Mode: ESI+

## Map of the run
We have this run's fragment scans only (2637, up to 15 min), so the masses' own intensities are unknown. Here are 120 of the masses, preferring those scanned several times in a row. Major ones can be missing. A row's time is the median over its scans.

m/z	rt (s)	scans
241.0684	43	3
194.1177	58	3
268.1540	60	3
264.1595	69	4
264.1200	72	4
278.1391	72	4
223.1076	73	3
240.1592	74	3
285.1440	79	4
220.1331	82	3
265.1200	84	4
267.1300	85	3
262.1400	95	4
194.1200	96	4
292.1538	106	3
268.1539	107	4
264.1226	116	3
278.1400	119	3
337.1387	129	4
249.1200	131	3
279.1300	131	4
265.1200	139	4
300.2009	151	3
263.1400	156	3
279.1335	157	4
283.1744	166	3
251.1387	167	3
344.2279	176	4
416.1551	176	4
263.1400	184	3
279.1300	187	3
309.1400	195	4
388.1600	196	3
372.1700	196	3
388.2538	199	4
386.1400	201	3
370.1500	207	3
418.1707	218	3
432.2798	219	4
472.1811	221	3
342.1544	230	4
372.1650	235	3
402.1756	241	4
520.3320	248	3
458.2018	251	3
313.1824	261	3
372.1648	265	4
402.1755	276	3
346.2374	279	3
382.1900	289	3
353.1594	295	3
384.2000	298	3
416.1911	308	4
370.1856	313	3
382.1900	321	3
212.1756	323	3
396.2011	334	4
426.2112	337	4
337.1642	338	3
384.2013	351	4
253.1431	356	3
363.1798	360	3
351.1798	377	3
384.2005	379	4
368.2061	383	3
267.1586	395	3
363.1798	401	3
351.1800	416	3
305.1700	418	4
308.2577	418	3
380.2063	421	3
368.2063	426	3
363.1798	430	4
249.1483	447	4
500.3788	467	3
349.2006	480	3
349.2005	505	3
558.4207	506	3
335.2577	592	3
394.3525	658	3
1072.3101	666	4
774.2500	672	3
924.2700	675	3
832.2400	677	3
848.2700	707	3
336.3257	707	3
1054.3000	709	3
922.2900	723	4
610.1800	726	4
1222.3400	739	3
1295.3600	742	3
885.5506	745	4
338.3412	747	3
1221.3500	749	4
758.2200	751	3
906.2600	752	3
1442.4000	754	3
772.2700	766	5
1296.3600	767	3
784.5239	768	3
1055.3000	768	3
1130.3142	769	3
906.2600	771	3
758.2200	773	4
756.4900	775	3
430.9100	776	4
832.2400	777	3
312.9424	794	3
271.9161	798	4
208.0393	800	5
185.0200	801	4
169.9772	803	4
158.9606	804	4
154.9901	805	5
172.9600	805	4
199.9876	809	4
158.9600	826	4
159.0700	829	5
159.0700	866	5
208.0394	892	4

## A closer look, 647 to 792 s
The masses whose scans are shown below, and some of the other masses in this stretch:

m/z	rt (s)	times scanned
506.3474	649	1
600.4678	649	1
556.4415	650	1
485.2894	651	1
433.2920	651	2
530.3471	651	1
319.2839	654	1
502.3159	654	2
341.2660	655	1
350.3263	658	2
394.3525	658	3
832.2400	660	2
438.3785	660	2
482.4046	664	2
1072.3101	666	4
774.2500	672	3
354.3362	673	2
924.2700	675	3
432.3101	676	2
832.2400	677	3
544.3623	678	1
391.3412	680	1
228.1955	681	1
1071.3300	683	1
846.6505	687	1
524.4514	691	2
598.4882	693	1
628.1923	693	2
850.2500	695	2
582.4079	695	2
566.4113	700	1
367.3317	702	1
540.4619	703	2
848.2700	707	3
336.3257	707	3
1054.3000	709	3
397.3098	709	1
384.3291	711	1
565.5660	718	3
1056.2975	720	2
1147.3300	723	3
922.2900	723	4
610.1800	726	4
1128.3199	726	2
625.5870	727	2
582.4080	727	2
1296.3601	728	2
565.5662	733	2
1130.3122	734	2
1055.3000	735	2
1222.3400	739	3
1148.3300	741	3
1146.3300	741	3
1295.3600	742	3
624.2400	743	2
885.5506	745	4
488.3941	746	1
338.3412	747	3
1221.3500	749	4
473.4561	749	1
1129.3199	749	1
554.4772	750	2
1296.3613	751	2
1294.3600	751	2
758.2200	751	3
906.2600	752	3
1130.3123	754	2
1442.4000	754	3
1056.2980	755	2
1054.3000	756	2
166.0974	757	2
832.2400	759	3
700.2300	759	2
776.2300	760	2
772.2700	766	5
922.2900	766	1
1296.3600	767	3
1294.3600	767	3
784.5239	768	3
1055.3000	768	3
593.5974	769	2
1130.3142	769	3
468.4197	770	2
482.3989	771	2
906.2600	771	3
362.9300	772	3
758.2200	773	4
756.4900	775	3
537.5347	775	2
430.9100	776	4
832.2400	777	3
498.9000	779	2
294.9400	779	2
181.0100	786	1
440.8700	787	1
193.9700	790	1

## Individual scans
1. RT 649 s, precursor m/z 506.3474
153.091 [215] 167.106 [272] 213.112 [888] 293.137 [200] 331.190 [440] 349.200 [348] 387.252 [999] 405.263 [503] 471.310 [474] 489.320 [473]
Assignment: Ion C29H48NO6+, likely [M+NH4]+ of C29H44O6; structure open. Confidence 0.97.
Peak formulas, by exact mass: m/z 153.091 C9H13O2+; m/z 167.106 C10H15O2+; m/z 213.112 C11H17O4+; m/z 293.137 C16H21O5+; m/z 331.190 C20H27O4+; m/z 349.200 C20H29O5+; m/z 387.252 C24H35O4+; m/z 405.263 C24H37O5+; m/z 471.310 C29H43O5+; m/z 489.320 C29H45O6+

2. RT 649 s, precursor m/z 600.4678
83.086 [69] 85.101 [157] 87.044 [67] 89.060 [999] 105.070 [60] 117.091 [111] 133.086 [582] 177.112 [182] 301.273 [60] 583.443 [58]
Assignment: Ion C30H66NO10+, likely [M+NH4]+ of C30H62O10; structure open. Confidence 0.94.
Peak formulas, by exact mass: m/z 83.086 C6H11+; m/z 85.101 C6H13+; m/z 87.044 C4H7O2+; m/z 89.060 C4H9O2+; m/z 105.070 C8H9+; m/z 117.091 C6H13O2+; m/z 177.112 C8H17O4+; m/z 301.273 C18H37O3+; m/z 583.443 C30H63O10+
Chance of each structure for C30H62O10 [M+NH4]+: CCCCCCCCCCOCC(C)OCC(C)OCCOCCOCCOCCOCCOCCOCCO: 0.51; Polidocanol, CCCCCCCCCCCCOCCOCCOCCOCCOCCOCCOCCOCCOCCO: 0.03; not listed: 0.46

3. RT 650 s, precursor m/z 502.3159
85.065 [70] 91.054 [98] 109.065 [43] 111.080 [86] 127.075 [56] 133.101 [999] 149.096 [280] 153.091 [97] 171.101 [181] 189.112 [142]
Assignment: C29H40O6, [M+NH4]+: CCCc1ccc(C2OC(C(O)CO)C3OC(c4ccc(CCC)cc4)OC(CCC)C3O2)cc1 or an isomer (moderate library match).
Peak formulas, by exact mass: m/z 85.065 C5H9O+; m/z 91.054 C7H7+; m/z 109.065 C7H9O+; m/z 149.096 C10H13O+; m/z 153.091 C9H13O2+; m/z 171.101 C9H15O3+; m/z 189.112 C9H17O4+

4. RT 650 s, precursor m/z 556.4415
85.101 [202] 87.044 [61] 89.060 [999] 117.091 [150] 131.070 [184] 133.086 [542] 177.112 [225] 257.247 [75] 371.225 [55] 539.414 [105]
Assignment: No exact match. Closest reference: Polidocanol, CCCCCCCCCCCCOCCOCCOCCOCCOCCOCCOCCOCCOCCO ([M+NH4]+ 600.4681), shifted by -44.0262 (-C2H4O). (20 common, 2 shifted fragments) Formula C28H58O9, [M+NH4]+. Treat the relationship as a lead only.
Peak formulas, by exact mass: m/z 85.101 C6H13+; m/z 87.044 C4H7O2+; m/z 89.060 C4H9O2+; m/z 117.091 C6H13O2+; m/z 131.070 C6H11O3+; m/z 177.112 C8H17O4+; m/z 257.247 C16H33O2+; m/z 539.414 C28H59O9+

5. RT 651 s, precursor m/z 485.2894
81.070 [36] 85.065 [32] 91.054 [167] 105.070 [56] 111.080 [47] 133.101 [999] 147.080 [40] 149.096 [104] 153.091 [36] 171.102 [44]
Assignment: Appears at about the same time as scan 3, and the two masses fit one molecule, C29H40O6, as [M+NH4]+ there and [M+H]+ here. Level 3: C29H40O6 | [M+H]+ | CCCc1ccc(C2OC(C(O)CO)C3OC(c4ccc(CCC)cc4)OC(CCC)C3O2)cc1 or isomer.
Peak formulas, by exact mass: m/z 91.054 C7H7+; m/z 105.070 C8H9+; m/z 111.080 C7H11O+; m/z 147.080 C10H11O+; m/z 149.096 C10H13O+; m/z 153.091 C9H13O2+

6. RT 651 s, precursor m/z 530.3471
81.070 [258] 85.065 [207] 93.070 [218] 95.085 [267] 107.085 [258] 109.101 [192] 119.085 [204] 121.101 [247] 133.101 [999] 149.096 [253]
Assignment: The ion is C31H48NO6+. Confidence 0.97.
Peak formulas, by exact mass: m/z 81.070 C6H9+; m/z 85.065 C5H9O+; m/z 93.070 C7H9+; m/z 95.085 C7H11+; m/z 107.085 C8H11+; m/z 109.101 C8H13+; m/z 119.085 C9H11+; m/z 121.101 C9H13+; m/z 149.096 C10H13O+

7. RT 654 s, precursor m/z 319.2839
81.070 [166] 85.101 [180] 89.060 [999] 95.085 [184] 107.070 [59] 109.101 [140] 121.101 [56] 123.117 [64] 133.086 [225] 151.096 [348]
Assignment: Likely Triethylene Glycol Monododecyl Ether, CCCCCCCCCCCCOCCOCCOCCO or a close isomer (C18H38O4, [M+H]+). Confidence 0.77. Class: Organooxygen compounds.
Peak formulas, by exact mass: m/z 81.070 C6H9+; m/z 85.101 C6H13+; m/z 95.085 C7H11+; m/z 107.070 C4H11O3+; m/z 109.101 C8H13+; m/z 121.101 C9H13+; m/z 123.117 C9H15+; m/z 151.096 C6H15O4+

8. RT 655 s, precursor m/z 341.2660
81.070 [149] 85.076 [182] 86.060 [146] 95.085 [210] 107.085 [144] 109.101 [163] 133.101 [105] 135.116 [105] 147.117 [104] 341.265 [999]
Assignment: Appears at about the same time as scan 7, and together they fit one molecule, C18H38O4, as [M+H]+ there and [M+Na]+ here. So this ion is probably C18H38NaO4+.
Peak formulas, by exact mass: m/z 81.070 C6H9+; m/z 95.085 C7H11+; m/z 107.085 C8H11+; m/z 109.101 C8H13+; m/z 135.116 C10H15+; m/z 147.117 C11H15+; m/z 341.265 C18H38NaO4+ (precursor)

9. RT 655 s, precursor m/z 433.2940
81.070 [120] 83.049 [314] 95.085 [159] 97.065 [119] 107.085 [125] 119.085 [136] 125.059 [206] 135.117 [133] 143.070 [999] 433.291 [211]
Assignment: The ion is C26H41O5+. Confidence 1.00.
Peak formulas, by exact mass: m/z 81.070 C6H9+; m/z 83.049 C5H7O+; m/z 95.085 C7H11+; m/z 97.065 C6H9O+; m/z 107.085 C8H11+; m/z 119.085 C9H11+; m/z 125.059 C7H9O2+; m/z 135.117 C10H15+; m/z 143.070 C7H11O3+; m/z 433.291 C26H41O5+ (precursor)

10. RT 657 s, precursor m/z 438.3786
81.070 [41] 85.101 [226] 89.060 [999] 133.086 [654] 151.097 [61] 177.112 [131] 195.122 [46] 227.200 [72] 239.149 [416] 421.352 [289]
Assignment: Ion C23H52NO6+, likely [M+NH4]+ of C23H48O6; structure open. Confidence 0.98. Class: Organooxygen compounds.
Peak formulas, by exact mass: m/z 81.070 C6H9+; m/z 85.101 C6H13+; m/z 151.097 C6H15O4+; m/z 195.122 C8H19O5+; m/z 227.200 C14H27O2+; m/z 239.149 C10H23O6+; m/z 421.352 C23H49O6+

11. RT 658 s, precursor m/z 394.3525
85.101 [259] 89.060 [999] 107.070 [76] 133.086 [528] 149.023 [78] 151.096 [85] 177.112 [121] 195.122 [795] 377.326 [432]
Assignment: Ion C21H48NO5+, likely [M+NH4]+ of C21H44O5; structure open. Confidence 0.94. Class: Organooxygen compounds.
Peak formulas, by exact mass: m/z 85.101 C6H13+; m/z 107.070 C4H11O3+; m/z 151.096 C6H15O4+; m/z 195.122 C8H19O5+; m/z 377.326 C21H45O5+
Chance of each structure for C21H44O5 [M+NH4]+: 2-[2-[2-(2-tridecoxyethoxy)ethoxy]ethoxy]ethanol, CCCCCCCCCCCCCOCCOCCOCCOCCO: 0.13; 2-[2-[2-(2-tridecan-7-yloxyethoxy)ethoxy]ethoxy]ethanol, CCCCCCC(CCCCCC)OCCOCCOCCOCCO: 0.06; CCCCCCCCCCCC(C)OCCOCCOCCOCCO (in silico): 0.04; not listed: 0.77

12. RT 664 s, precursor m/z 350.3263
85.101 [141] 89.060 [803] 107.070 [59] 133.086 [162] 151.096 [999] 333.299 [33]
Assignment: Ion C19H44NO4+, likely [M+NH4]+ of C19H40O4; structure open. Confidence 0.94. Class: Organooxygen compounds.
Peak formulas, by exact mass: m/z 85.101 C6H13+; m/z 107.070 C4H11O3+; m/z 151.096 C6H15O4+
Chance of each structure for C19H40O4 [M+NH4]+: 2-[2-(2-tridecoxyethoxy)ethoxy]ethanol, CCCCCCCCCCCCCOCCOCCOCCO: 0.50; 2-[2-(2-tridecan-2-yloxyethoxy)ethoxy]ethanol, CCCCCCCCCCCC(C)OCCOCCOCCO: 0.09; not listed: 0.41

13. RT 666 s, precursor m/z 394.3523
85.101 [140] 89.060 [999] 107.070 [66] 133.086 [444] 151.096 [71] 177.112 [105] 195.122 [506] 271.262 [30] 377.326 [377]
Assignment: Ion C21H48NO5+, likely [M+NH4]+ of C21H44O5; structure open. Confidence 0.95.
Peak formulas, by exact mass: m/z 85.101 C6H13+; m/z 107.070 C4H11O3+; m/z 151.096 C6H15O4+; m/z 195.122 C8H19O5+; m/z 377.326 C21H45O5+
Chance of each structure for C21H44O5 [M+NH4]+: 2-[2-[2-(2-tridecoxyethoxy)ethoxy]ethoxy]ethanol, CCCCCCCCCCCCCOCCOCCOCCOCCO: 0.13; 2-[2-[2-(2-tridecan-7-yloxyethoxy)ethoxy]ethoxy]ethanol, CCCCCCC(CCCCCC)OCCOCCOCCOCCO: 0.06; CCCCCCCCCCCC(C)OCCOCCOCCOCCO (in silico): 0.04; not listed: 0.77

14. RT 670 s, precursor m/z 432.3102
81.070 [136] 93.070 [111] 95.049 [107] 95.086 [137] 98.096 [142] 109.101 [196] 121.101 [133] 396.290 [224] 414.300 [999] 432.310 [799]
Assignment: The ion is C26H42NO4+. Confidence 1.00.
Peak formulas, by exact mass: m/z 81.070 C6H9+; m/z 93.070 C7H9+; m/z 95.049 C6H7O+; m/z 95.086 C7H11+; m/z 98.096 C6H12N+; m/z 109.101 C8H13+; m/z 121.101 C9H13+; m/z 396.290 C26H38NO2+; m/z 414.300 C26H40NO3+; m/z 432.310 C26H42NO4+ (precursor)

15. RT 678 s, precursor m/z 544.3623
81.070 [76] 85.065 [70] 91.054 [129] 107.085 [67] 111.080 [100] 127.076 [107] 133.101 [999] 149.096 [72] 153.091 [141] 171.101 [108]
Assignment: Tentative composition C32H50NO6+. Confidence 0.75.
Peak formulas, by exact mass: m/z 81.070 C6H9+; m/z 85.065 C5H9O+; m/z 91.054 C7H7+; m/z 107.085 C8H11+; m/z 111.080 C7H11O+; m/z 127.076 C7H11O2+; m/z 149.096 C10H13O+; m/z 153.091 C9H13O2+; m/z 171.101 C9H15O3+

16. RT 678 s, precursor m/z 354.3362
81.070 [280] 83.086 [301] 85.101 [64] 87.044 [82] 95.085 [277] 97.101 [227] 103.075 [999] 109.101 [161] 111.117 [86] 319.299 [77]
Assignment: The ion is C22H44NO2+. Confidence 0.99.
Peak formulas, by exact mass: m/z 81.070 C6H9+; m/z 83.086 C6H11+; m/z 85.101 C6H13+; m/z 87.044 C4H7O2+; m/z 95.085 C7H11+; m/z 97.101 C7H13+; m/z 103.075 C5H11O2+; m/z 109.101 C8H13+; m/z 111.117 C8H15+; m/z 319.299 C22H39O+

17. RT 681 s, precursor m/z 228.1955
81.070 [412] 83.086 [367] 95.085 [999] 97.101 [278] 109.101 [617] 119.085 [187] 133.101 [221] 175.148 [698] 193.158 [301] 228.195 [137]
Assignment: The ion is C13H26NO2+. Confidence 1.00.
Peak formulas, by exact mass: m/z 81.070 C6H9+; m/z 83.086 C6H11+; m/z 95.085 C7H11+; m/z 97.101 C7H13+; m/z 109.101 C8H13+; m/z 119.085 C9H11+; m/z 175.148 C13H19+; m/z 193.158 C13H21O+; m/z 228.195 C13H26NO2+ (precursor)

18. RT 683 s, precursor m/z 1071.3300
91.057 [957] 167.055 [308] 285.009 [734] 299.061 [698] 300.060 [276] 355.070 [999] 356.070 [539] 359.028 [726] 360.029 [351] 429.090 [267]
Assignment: Likely siloxane background ion. Confidence 0.95.

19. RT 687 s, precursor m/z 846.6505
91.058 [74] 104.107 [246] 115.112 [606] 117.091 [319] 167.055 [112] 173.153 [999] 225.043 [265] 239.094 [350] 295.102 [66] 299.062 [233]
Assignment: Tentative composition C43H92NO14+. Confidence 0.82. Class: Organooxygen compounds. This scan alone may not settle the call.
Peak formulas, by exact mass: m/z 115.112 C7H15O+; m/z 117.091 C6H13O2+; m/z 167.055 C5H11O6+; m/z 173.153 C10H21O2+; m/z 239.094 C15H13NO2+•; m/z 295.102 C11H19O9+

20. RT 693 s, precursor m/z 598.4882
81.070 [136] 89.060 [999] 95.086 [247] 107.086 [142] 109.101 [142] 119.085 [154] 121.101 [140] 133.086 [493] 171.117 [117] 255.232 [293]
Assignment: Ion C31H68NO9+, likely [M+NH4]+ of C31H64O9; structure open. Confidence 0.94.
Peak formulas, by exact mass: m/z 81.070 C6H9+; m/z 95.086 C7H11+; m/z 107.086 C8H11+; m/z 109.101 C8H13+; m/z 119.085 C9H11+; m/z 121.101 C9H13+; m/z 171.117 C13H15+; m/z 255.232 C16H31O2+
Chance of each structure for C31H64O9 [M+NH4]+: CCCCCCCCCCCCCCCOCCOCCOCCOCCOCCOCCOCCOCCO: 0.35; not listed: 0.65

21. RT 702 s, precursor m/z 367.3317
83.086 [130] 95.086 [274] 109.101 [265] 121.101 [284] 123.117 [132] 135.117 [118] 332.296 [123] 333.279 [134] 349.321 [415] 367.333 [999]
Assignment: Tentative composition C22H43N2O2+. Confidence 0.80.
Peak formulas, by exact mass: m/z 83.086 C6H11+; m/z 95.086 C7H11+; m/z 109.101 C8H13+; m/z 121.101 C9H13+; m/z 123.117 C9H15+; m/z 135.117 C10H15+; m/z 349.321 C22H41N2O+; m/z 367.333 C22H43N2O2+ (precursor)

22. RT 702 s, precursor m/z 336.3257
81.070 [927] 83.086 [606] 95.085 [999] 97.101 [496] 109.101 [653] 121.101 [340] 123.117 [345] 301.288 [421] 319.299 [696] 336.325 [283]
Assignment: The ion is C22H42NO+. Confidence 0.99.
Peak formulas, by exact mass: m/z 81.070 C6H9+; m/z 83.086 C6H11+; m/z 95.085 C7H11+; m/z 97.101 C7H13+; m/z 109.101 C8H13+; m/z 121.101 C9H13+; m/z 123.117 C9H15+; m/z 301.288 C22H37+; m/z 319.299 C22H39O+; m/z 336.325 C22H42NO+ (precursor)

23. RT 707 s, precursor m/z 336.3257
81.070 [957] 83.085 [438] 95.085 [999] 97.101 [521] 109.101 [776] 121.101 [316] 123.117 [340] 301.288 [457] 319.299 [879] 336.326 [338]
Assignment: The ion is C22H42NO+. Confidence 0.99.
Peak formulas, by exact mass: m/z 81.070 C6H9+; m/z 83.085 C6H11+; m/z 95.085 C7H11+; m/z 97.101 C7H13+; m/z 109.101 C8H13+; m/z 121.101 C9H13+; m/z 123.117 C9H15+; m/z 301.288 C22H37+; m/z 319.299 C22H39O+; m/z 336.326 C22H42NO+ (precursor)

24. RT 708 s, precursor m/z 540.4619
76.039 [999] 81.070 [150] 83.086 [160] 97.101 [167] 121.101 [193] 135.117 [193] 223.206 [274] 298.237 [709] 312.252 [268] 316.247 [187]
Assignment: The ion is C32H62NO5+. Confidence 1.00. Class: Carboxylic acids and derivatives.
Peak formulas, by exact mass: m/z 76.039 C2H6NO2+; m/z 81.070 C6H9+; m/z 83.086 C6H11+; m/z 97.101 C7H13+; m/z 121.101 C9H13+; m/z 135.117 C10H15+; m/z 223.206 C15H27O+; m/z 298.237 C17H32NO3+; m/z 312.252 C18H34NO3+; m/z 316.247 C17H34NO4+

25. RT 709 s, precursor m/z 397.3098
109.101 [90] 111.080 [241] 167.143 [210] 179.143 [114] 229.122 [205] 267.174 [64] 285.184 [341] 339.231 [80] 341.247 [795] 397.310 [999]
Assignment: Tentative composition C27H41O2+. Confidence 0.85.
Peak formulas, by exact mass: m/z 109.101 C8H13+; m/z 111.080 C7H11O+; m/z 167.143 C11H19O+; m/z 179.143 C12H19O+; m/z 229.122 C15H17O2+; m/z 267.174 C19H23O+; m/z 285.184 C19H25O2+; m/z 339.231 C23H31O2+; m/z 341.247 C23H33O2+; m/z 397.310 C27H41O2+ (precursor)

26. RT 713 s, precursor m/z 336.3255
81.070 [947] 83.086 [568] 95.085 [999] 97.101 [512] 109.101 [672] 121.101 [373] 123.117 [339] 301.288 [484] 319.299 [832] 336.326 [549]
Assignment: The ion is C22H42NO+. Confidence 0.99.
Peak formulas, by exact mass: m/z 81.070 C6H9+; m/z 83.086 C6H11+; m/z 95.085 C7H11+; m/z 97.101 C7H13+; m/z 109.101 C8H13+; m/z 121.101 C9H13+; m/z 123.117 C9H15+; m/z 301.288 C22H37+; m/z 319.299 C22H39O+; m/z 336.326 C22H42NO+ (precursor)

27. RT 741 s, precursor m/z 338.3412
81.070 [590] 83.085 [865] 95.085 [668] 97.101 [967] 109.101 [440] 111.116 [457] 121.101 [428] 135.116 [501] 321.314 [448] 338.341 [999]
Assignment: The ion is C22H44NO+. Possibly formed in the source. Confidence 1.00.
Peak formulas, by exact mass: m/z 81.070 C6H9+; m/z 83.085 C6H11+; m/z 95.085 C7H11+; m/z 97.101 C7H13+; m/z 109.101 C8H13+; m/z 111.116 C8H15+; m/z 121.101 C9H13+; m/z 135.116 C10H15+; m/z 321.314 C22H41O+; m/z 338.341 C22H44NO+ (precursor)

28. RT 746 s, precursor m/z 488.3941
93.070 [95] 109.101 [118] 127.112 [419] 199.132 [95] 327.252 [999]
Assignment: The ion is C27H54NO6+. Confidence 1.00.
Peak formulas, by exact mass: m/z 93.070 C7H9+; m/z 109.101 C8H13+; m/z 127.112 C8H15O+; m/z 199.132 C11H19O3+; m/z 327.252 C19H35O4+

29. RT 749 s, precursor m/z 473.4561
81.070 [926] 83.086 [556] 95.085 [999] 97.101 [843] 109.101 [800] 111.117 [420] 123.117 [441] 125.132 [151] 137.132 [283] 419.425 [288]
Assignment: Ion C29H61O4+, likely [M+H]+ of C29H60O4; structure open. Confidence 0.99. Class: Fatty Acyls.
Peak formulas, by exact mass: m/z 81.070 C6H9+; m/z 83.086 C6H11+; m/z 95.085 C7H11+; m/z 97.101 C7H13+; m/z 109.101 C8H13+; m/z 111.117 C8H15+; m/z 123.117 C9H15+; m/z 125.132 C9H17+; m/z 137.132 C10H17+; m/z 419.425 C29H55O+

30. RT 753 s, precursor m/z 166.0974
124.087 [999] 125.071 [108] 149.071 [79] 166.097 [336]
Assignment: Ion C8H12N3O+, likely [M+H]+ of C8H11N3O; structure open. Confidence 0.84.
Peak formulas, by exact mass: m/z 124.087 C6H10N3+; m/z 125.071 C6H9N2O+; m/z 149.071 C8H9N2O+; m/z 166.097 C8H12N3O+ (precursor)

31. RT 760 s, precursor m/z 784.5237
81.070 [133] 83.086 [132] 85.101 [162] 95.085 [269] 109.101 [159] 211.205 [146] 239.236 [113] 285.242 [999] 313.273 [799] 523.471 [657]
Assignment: Lipid: SQDG 14:0_16:0 (C39H74O12S, [M+NH4]+).
Peak formulas, by exact mass: m/z 81.070 C6H9+; m/z 83.086 C6H11+; m/z 85.101 C6H13+; m/z 95.085 C7H11+; m/z 109.101 C8H13+; m/z 211.205 C14H27O+; m/z 239.236 C16H31O+; m/z 285.242 C17H33O3+; m/z 313.273 C19H37O3+; m/z 523.471 C33H63O4+

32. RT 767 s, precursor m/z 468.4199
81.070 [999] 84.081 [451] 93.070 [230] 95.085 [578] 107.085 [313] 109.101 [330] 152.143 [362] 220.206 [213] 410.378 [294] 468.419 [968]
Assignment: Ion C32H54NO+, likely [M+H]+ of C32H53NO; structure open. Confidence 0.86.
Peak formulas, by exact mass: m/z 81.070 C6H9+; m/z 84.081 C5H10N+; m/z 93.070 C7H9+; m/z 95.085 C7H11+; m/z 107.085 C8H11+; m/z 109.101 C8H13+; m/z 152.143 C10H18N+; m/z 220.206 C15H26N+; m/z 410.378 C29H48N+; m/z 468.419 C32H54NO+ (precursor)

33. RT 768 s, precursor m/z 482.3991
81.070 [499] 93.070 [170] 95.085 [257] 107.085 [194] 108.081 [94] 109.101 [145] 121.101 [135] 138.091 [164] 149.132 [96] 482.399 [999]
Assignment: The ion is C32H52NO2+. Confidence 0.95.
Peak formulas, by exact mass: m/z 81.070 C6H9+; m/z 93.070 C7H9+; m/z 95.085 C7H11+; m/z 107.085 C8H11+; m/z 108.081 C7H10N+; m/z 109.101 C8H13+; m/z 121.101 C9H13+; m/z 138.091 C8H12NO+; m/z 149.132 C11H17+; m/z 482.399 C32H52NO2+ (precursor)

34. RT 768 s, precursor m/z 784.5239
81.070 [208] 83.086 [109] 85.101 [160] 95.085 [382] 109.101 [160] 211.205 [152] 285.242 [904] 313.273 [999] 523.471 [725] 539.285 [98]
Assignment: The fragments point to sulfoquinovosyldiacylglycerol: SQDG 14:0_16:0, C39H74O12S, [M+NH4]+.
Peak formulas, by exact mass: m/z 81.070 C6H9+; m/z 83.086 C6H11+; m/z 85.101 C6H13+; m/z 95.085 C7H11+; m/z 109.101 C8H13+; m/z 211.205 C14H27O+; m/z 285.242 C17H33O3+; m/z 313.273 C19H37O3+; m/z 523.471 C33H63O4+

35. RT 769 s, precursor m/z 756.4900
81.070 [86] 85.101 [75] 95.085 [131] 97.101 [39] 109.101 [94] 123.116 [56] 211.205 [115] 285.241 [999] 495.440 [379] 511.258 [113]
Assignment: Fragments are those of a sulfoquinovosyldiacylglycerol. Mass fits SQDG 14:0_14:0, C37H70O12S, as [M+NH4]+.
Peak formulas, by exact mass: m/z 81.070 C6H9+; m/z 85.101 C6H13+; m/z 95.085 C7H11+; m/z 109.101 C8H13+; m/z 123.116 C9H15+; m/z 211.205 C14H27O+; m/z 285.241 C17H33O3+; m/z 495.440 C31H59O4+; m/z 511.258 C23H43O10S+

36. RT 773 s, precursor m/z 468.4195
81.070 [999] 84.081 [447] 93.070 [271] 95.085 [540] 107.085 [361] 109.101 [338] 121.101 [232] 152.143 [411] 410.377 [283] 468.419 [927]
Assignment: Ion C32H54NO+, likely [M+H]+ of C32H53NO; structure open. Confidence 0.86. Class: Prenol lipids.
Peak formulas, by exact mass: m/z 81.070 C6H9+; m/z 84.081 C5H10N+; m/z 93.070 C7H9+; m/z 95.085 C7H11+; m/z 107.085 C8H11+; m/z 109.101 C8H13+; m/z 121.101 C9H13+; m/z 152.143 C10H18N+; m/z 410.377 C29H48N+; m/z 468.419 C32H54NO+ (precursor)

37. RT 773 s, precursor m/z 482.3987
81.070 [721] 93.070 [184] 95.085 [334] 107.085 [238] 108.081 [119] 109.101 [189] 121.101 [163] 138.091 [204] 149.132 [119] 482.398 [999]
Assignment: The ion is C32H52NO2+. Confidence 0.95.
Peak formulas, by exact mass: m/z 81.070 C6H9+; m/z 93.070 C7H9+; m/z 95.085 C7H11+; m/z 107.085 C8H11+; m/z 108.081 C7H10N+; m/z 109.101 C8H13+; m/z 121.101 C9H13+; m/z 138.091 C8H12NO+; m/z 149.132 C11H17+; m/z 482.398 C32H52NO2+ (precursor)

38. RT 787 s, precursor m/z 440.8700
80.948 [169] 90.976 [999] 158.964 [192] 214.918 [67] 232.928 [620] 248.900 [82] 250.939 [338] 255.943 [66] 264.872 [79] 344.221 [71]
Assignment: Likely inorganic or metal-containing ion. Confidence 0.80.

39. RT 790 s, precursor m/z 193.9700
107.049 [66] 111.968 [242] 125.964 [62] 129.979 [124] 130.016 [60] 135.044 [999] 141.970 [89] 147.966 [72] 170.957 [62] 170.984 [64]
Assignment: Likely inorganic or metal-containing ion. Confidence 0.80.

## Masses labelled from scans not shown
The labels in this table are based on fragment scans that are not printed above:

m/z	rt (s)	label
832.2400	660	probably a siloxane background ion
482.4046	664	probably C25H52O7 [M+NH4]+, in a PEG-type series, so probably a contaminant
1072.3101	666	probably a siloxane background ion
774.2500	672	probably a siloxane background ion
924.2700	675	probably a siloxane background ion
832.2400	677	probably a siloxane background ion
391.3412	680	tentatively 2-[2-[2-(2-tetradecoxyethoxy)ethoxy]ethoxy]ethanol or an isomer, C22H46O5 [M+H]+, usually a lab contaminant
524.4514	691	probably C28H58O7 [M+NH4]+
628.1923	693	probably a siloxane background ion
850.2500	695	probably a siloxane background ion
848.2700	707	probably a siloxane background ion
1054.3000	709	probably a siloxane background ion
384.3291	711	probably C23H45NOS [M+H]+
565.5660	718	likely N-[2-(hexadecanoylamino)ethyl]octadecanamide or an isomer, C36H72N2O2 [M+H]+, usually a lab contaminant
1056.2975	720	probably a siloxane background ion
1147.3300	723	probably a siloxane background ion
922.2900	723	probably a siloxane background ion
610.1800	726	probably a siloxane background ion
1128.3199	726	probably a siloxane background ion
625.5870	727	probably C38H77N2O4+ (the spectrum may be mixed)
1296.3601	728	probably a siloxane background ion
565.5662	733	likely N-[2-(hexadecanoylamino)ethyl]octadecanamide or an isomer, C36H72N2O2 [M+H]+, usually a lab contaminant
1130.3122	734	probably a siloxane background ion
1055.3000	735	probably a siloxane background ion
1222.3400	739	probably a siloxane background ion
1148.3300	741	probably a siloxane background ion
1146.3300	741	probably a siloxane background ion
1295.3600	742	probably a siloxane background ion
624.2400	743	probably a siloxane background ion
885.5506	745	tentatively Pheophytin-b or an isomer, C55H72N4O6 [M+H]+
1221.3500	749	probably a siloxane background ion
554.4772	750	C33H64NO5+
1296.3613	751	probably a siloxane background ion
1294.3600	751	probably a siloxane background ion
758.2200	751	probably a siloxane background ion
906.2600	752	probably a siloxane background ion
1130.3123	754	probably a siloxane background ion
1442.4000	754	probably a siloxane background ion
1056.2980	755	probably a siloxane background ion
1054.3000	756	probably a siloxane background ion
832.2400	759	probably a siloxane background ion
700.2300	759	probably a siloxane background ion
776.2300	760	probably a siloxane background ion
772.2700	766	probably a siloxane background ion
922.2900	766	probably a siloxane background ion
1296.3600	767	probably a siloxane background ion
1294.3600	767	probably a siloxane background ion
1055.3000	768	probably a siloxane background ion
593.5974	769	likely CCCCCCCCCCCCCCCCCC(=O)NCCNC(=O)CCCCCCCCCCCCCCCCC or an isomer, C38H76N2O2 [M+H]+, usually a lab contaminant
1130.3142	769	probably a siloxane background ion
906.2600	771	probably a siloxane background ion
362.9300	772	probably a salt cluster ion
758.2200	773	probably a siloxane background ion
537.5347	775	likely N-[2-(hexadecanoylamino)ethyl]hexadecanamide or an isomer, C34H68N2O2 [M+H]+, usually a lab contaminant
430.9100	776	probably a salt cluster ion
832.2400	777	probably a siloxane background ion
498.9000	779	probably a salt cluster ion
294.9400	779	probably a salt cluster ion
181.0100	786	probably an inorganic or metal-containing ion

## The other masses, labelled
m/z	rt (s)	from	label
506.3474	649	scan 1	probably C29H44O6 [M+NH4]+
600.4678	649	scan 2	probably C30H62O10 [M+NH4]+, in a PEG-type series, so probably a contaminant
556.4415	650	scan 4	probably C28H58O9 [M+NH4]+, in a PEG-type series, so probably a contaminant
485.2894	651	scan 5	tentatively CCCc1ccc(C2OC(C(O)CO)C3OC(c4ccc(CCC)cc4)OC(CCC)C3O2)cc1 or an isomer, C29H40O6 [M+H]+
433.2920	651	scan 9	C26H41O5+
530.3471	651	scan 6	C31H48NO6+
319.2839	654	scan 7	likely Triethylene Glycol Monododecyl Ether or an isomer, C18H38O4 [M+H]+, usually a lab contaminant
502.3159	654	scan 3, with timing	probably [M+NH4]+ of the molecule that gives 485.2894 (C29H40O6)
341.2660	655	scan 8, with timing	probably [M+Na]+ of the molecule that gives 319.2839 (likely Triethylene Glycol Monododecyl Ether or an isomer), usually a lab contaminant
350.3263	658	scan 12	probably C19H40O4 [M+NH4]+, in a PEG-type series, so probably a contaminant
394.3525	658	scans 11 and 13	probably C21H44O5 [M+NH4]+, in a PEG-type series, so probably a contaminant
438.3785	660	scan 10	probably C23H48O6 [M+NH4]+, in a PEG-type series, so probably a contaminant
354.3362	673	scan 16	C22H44NO2+
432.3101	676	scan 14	C26H42NO4+
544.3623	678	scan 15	tentatively C32H50NO6+
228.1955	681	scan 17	C13H26NO2+
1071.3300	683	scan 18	probably a siloxane background ion
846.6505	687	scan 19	tentatively C43H92NO14+
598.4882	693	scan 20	probably C31H64O9 [M+NH4]+, in a PEG-type series, so probably a contaminant
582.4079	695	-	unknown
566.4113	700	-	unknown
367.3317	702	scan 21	tentatively C22H43N2O2+
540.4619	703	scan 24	C32H62NO5+
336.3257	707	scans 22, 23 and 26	C22H42NO+
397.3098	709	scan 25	tentatively C27H41O2+
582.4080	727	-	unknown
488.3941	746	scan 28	C27H54NO6+
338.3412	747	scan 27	C22H44NO+
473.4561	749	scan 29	probably C29H60O4 [M+H]+
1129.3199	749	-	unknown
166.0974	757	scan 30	probably C8H11N3O [M+H]+
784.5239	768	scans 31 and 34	SQDG 14:0_16:0, C39H74O12S [M+NH4]+
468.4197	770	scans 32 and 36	probably C32H53NO [M+H]+
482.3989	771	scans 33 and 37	C32H52NO2+
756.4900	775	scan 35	SQDG 14:0_14:0, C37H70O12S [M+NH4]+
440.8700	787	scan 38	probably an inorganic or metal-containing ion
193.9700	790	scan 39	probably an inorganic or metal-containing ion

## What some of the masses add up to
- At 651 s, 2 masses probably come from one molecule, tentatively CCCc1ccc(C2OC(C(O)CO)C3OC(c4ccc(CCC)cc4)OC(CCC)C3O2)cc1 or an isomer (C29H40O6): 485.2894 [M+H]+ and 502.3159 [M+NH4]+.
- At 654 s, 2 masses probably come from one molecule, likely Triethylene Glycol Monododecyl Ether or an isomer (C18H38O4), usually a lab contaminant: 319.2839 [M+H]+ and 341.2660 [M+Na]+.